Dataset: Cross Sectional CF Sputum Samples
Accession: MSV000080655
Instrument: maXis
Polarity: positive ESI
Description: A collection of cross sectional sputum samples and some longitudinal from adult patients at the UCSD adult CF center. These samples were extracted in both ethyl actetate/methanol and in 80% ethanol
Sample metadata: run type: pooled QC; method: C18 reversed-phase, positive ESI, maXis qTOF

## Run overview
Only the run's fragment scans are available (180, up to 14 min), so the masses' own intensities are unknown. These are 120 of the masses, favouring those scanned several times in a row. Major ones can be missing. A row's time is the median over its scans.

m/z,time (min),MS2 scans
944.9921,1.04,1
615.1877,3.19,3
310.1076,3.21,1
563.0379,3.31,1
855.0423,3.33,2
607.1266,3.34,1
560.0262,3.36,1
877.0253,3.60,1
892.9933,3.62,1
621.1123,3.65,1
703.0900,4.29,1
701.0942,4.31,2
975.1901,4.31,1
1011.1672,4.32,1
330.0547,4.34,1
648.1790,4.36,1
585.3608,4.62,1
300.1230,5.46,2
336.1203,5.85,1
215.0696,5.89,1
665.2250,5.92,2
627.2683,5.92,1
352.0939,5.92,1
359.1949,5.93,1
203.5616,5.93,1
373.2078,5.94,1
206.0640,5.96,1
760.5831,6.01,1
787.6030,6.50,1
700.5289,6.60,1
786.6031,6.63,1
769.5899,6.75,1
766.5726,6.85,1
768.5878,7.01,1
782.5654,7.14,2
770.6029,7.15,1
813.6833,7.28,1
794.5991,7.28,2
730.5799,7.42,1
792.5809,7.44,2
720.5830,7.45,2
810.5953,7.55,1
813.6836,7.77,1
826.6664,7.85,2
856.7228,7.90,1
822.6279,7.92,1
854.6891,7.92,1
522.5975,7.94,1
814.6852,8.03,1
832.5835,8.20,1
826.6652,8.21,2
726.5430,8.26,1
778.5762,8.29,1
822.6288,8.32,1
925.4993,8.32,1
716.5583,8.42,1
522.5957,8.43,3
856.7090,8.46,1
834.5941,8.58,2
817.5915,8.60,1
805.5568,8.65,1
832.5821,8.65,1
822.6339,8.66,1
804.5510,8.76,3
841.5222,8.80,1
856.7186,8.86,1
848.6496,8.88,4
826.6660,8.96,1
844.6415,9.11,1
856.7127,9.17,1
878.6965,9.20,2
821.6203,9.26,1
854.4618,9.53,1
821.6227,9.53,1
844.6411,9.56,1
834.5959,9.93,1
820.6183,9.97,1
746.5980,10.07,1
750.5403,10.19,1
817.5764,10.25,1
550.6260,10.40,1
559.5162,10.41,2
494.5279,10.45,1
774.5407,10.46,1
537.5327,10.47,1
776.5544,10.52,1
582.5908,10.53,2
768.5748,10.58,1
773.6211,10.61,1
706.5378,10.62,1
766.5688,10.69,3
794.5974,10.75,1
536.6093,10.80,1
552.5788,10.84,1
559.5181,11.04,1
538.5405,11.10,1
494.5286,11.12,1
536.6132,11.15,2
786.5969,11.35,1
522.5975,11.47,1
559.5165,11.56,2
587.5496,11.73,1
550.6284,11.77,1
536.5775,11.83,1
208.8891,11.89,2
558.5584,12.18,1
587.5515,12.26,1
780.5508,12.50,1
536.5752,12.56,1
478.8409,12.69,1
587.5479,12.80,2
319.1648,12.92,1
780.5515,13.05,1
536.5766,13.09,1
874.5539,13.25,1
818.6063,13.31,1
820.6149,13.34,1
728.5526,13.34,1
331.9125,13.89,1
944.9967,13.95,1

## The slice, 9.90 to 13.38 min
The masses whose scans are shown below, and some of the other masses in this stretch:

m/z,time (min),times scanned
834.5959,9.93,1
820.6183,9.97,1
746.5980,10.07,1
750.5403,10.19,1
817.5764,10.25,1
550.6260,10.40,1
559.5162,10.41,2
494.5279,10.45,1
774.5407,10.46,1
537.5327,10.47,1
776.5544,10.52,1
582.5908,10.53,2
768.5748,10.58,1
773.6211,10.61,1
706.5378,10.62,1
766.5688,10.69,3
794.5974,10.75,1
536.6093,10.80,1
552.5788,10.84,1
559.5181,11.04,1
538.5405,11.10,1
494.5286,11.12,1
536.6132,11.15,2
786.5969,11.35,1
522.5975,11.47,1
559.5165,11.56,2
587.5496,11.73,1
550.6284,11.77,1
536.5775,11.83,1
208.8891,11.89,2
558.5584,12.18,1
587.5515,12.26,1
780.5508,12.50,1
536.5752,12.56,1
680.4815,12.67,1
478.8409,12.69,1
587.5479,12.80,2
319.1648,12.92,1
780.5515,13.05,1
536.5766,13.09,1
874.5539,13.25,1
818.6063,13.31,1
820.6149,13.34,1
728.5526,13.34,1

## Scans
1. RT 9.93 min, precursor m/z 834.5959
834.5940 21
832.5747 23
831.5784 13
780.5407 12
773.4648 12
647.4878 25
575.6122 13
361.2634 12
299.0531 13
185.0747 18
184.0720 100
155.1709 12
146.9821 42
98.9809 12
Best ion formula, uncertain: C48H85NO8P+. A better scan would help confirm this. Confidence 0.63.
Peak assignments: 575.6122 C40H79O+; 780.5407 C48H77O6P+•; 834.5940 C48H85NO8P+ (precursor)

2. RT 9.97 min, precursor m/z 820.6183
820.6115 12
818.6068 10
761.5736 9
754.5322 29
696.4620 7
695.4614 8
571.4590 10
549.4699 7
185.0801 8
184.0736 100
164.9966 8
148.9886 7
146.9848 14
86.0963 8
Likely the lipid PC O-40:6 (C48H86NO7P, [M+H]+). Confidence 0.82.
Peak assignments: 86.0963 C5H12N+; 146.9848 C4H4O4P+; 185.0801 C9H13O4+

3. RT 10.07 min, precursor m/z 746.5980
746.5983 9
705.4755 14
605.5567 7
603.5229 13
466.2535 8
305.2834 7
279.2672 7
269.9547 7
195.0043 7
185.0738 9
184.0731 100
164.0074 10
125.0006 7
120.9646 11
Unknown.

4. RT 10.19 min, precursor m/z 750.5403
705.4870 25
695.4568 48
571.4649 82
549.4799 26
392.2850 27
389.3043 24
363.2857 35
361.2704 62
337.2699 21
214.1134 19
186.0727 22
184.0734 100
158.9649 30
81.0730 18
Best ion formula, uncertain: C43H77NO7P+.

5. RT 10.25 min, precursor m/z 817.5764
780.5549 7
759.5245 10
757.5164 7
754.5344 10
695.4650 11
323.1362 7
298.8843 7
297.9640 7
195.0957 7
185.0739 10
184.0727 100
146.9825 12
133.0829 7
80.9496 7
No annotation.

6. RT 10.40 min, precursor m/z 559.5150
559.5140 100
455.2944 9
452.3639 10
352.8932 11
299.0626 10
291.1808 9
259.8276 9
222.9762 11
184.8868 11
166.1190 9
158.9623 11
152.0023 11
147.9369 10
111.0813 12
The ion is C34H68N2NaO2+. Another ion of the same compound would help confirm this.

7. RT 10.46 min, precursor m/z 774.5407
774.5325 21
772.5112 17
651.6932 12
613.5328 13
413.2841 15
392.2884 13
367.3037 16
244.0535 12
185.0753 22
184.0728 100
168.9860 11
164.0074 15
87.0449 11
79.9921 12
Best ion formula, uncertain: C45H77NO7P+.

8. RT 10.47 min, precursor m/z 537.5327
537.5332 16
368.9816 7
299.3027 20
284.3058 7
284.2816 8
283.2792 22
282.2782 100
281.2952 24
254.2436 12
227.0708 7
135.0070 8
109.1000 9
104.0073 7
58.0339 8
C34H69N2O2+; most likely C34H68N2O2 as [M+H]+. No structure assigned. Confidence 0.72.
Peak assignments: 109.1000 C8H13+; 281.2952 C18H37N2+; 282.2782 C18H36NO+; 537.5332 C34H69N2O2+ (precursor)
Ranked candidates for C34H68N2O2 [M+H]+: N-[2-(hexadecanoylamino)ethyl]hexadecanamide, CCCCCCCCCCCCCCCC(=O)NCCNC(=O)CCCCCCCCCCCCCCC (0.38); 2-hexyl-N-[2-(2-hexyldecanoylamino)ethyl]decanamide, CCCCCCCCC(CCCCCC)C(=O)NCCNC(=O)C(CCCCCC)CCCCCCCC (0.04); other (0.58)

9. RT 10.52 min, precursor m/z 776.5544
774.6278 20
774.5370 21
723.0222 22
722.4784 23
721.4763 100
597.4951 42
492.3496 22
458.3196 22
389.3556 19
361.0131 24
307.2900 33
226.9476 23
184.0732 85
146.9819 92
Best ion formula, uncertain: C45H79NO7P+. A better scan would help confirm this.

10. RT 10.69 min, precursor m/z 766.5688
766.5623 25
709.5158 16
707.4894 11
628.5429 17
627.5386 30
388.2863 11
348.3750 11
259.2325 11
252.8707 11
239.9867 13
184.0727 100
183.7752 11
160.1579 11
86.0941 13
Best ion formula, uncertain: C44H81NO7P+. A better scan would help confirm this. Confidence 0.73.
Peak assignments: 388.2863 C24H38NO3+; 627.5386 C41H71O4+; 628.5429 C37H75NO4P+; 709.5158 C41H74O7P+ (loss of C3H7N)

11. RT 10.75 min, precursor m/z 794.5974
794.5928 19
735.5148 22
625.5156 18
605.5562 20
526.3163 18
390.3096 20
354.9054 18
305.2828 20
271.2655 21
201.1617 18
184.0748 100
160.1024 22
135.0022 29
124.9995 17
Best ion formula, uncertain: C44H86NNaO7P+. Another ion of the same compound would help confirm this.

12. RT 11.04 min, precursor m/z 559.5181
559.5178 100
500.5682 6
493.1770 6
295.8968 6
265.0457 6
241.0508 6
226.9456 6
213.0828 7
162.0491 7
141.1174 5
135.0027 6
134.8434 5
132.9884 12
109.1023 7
Best ion formula, uncertain: C34H68N2NaO2+. Another ion of the same compound would help confirm this.

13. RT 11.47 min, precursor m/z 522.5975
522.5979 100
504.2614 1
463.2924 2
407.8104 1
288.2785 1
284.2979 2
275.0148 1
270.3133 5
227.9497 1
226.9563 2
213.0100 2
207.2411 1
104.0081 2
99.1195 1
Best ion formula, uncertain: C36H76N+.

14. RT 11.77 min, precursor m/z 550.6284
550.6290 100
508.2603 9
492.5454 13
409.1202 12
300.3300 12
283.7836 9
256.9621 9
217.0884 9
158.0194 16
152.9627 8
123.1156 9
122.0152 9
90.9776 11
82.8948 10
Best ion formula, uncertain: C38H80N+.

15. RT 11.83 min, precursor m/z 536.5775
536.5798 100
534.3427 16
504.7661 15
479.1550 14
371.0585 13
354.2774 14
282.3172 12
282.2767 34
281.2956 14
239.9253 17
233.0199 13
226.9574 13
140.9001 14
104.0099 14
Best ion formula, uncertain: C36H74NO+. A better scan would help confirm this. Much of the strong signal is not assigned to this ion.

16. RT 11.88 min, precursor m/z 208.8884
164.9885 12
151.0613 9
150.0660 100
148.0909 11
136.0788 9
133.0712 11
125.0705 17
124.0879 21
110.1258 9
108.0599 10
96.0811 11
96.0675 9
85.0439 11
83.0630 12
Unknown.

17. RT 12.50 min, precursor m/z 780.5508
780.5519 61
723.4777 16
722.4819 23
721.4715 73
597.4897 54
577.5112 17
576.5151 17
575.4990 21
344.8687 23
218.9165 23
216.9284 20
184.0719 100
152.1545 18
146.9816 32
Best ion formula, uncertain: C42H80NNaO8P+.

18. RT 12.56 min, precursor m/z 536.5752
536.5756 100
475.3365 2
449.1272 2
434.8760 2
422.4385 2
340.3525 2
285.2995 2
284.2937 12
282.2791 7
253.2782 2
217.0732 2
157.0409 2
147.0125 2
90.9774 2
Best ion formula, uncertain: C36H74NO+.

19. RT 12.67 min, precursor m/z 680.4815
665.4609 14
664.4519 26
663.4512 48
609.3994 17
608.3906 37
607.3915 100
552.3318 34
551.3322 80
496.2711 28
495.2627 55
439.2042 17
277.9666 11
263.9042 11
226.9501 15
Best ion formula, uncertain: C42H67NO4P+. Confidence 0.57.
Peak assignments: 439.2042 C26H32O4P+; 495.2627 C30H40O4P+; 496.2711 C30H41O4P+•; 551.3322 C34H48O4P+; 607.3915 C38H56O4P+ (loss of C4H11N); 663.4512 C42H64O4P+ (loss of NH3); 664.4519 C41H63NO4P+ (loss of CH4); 665.4609 C41H64NO4P+•

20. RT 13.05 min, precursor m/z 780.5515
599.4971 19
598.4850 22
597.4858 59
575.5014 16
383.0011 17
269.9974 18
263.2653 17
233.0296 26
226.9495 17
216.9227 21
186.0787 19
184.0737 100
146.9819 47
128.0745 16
Best ion formula, uncertain: C42H80NNaO8P+. Confidence 0.52.
Peak assignments: 146.9819 C2H5NaO4P+

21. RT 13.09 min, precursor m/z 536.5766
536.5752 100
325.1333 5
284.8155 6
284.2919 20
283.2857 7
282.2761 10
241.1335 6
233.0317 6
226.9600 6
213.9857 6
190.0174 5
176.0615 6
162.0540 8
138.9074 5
Best ion formula, uncertain: C36H74NO+.

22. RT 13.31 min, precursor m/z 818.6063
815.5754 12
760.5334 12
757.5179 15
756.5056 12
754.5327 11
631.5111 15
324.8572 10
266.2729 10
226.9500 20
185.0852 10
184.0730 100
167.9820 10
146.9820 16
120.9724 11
Best ion formula, uncertain: C48H85NO7P+. A better scan would help confirm this. Confidence 0.80.
Peak assignments: 631.5111 C39H70NO3P+•; 754.5327 C46H75O6P+•

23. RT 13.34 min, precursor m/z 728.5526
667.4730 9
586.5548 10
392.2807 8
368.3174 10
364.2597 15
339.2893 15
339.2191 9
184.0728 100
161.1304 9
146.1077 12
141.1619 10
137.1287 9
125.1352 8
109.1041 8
Best ion formula, uncertain: C41H79NO7P+. A better scan would help confirm this. Confidence 0.60.
Peak assignments: 339.2893 C21H39O3+; 364.2597 C18H39NO4P+; 368.3174 C22H42NO3+; 392.2807 C23H38NO4+; 586.5548 C39H72NO2+

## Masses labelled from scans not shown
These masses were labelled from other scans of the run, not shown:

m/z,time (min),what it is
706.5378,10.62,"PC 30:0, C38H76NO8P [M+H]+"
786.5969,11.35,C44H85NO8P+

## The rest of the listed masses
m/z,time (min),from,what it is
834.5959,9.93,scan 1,tentatively C48H85NO8P+
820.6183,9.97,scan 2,"likely PC O-40:6, C48H86NO7P [M+H]+"
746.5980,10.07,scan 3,no label
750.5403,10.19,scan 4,tentatively C43H77NO7P+
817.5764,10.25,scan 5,no label
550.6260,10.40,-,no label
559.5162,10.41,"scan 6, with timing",probably [M+Na]+ of the molecule that gives 537.5327 (C34H68N2O2)
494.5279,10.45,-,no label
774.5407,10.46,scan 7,tentatively C45H77NO7P+
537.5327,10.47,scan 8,probably C34H68N2O2 [M+H]+
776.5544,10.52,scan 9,tentatively C45H79NO7P+
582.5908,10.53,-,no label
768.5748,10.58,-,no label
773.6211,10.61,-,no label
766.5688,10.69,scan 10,tentatively C44H81NO7P+
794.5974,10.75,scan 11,tentatively C44H86NNaO7P+
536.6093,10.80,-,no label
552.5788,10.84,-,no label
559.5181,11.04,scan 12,tentatively C34H68N2NaO2+
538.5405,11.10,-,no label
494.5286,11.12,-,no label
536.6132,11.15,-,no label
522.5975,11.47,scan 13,tentatively C36H76N+
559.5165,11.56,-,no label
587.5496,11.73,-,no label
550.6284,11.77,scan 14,tentatively C38H80N+
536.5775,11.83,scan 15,tentatively C36H74NO+ (the spectrum may be mixed)
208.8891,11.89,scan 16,no label
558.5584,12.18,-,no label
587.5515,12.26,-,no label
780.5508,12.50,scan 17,tentatively C42H80NNaO8P+
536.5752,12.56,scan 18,tentatively C36H74NO+
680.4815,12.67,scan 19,tentatively C42H67NO4P+
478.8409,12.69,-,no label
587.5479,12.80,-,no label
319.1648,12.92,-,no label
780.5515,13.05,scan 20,tentatively C42H80NNaO8P+
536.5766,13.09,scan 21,tentatively C36H74NO+
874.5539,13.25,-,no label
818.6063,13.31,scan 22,tentatively C48H85NO7P+
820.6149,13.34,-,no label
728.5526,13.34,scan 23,tentatively C41H79NO7P+

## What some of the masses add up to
- At 10.47 min, 2 masses probably come from one molecule, C34H68N2O2: 537.5327 [M+H]+ and 559.5162 [M+Na]+.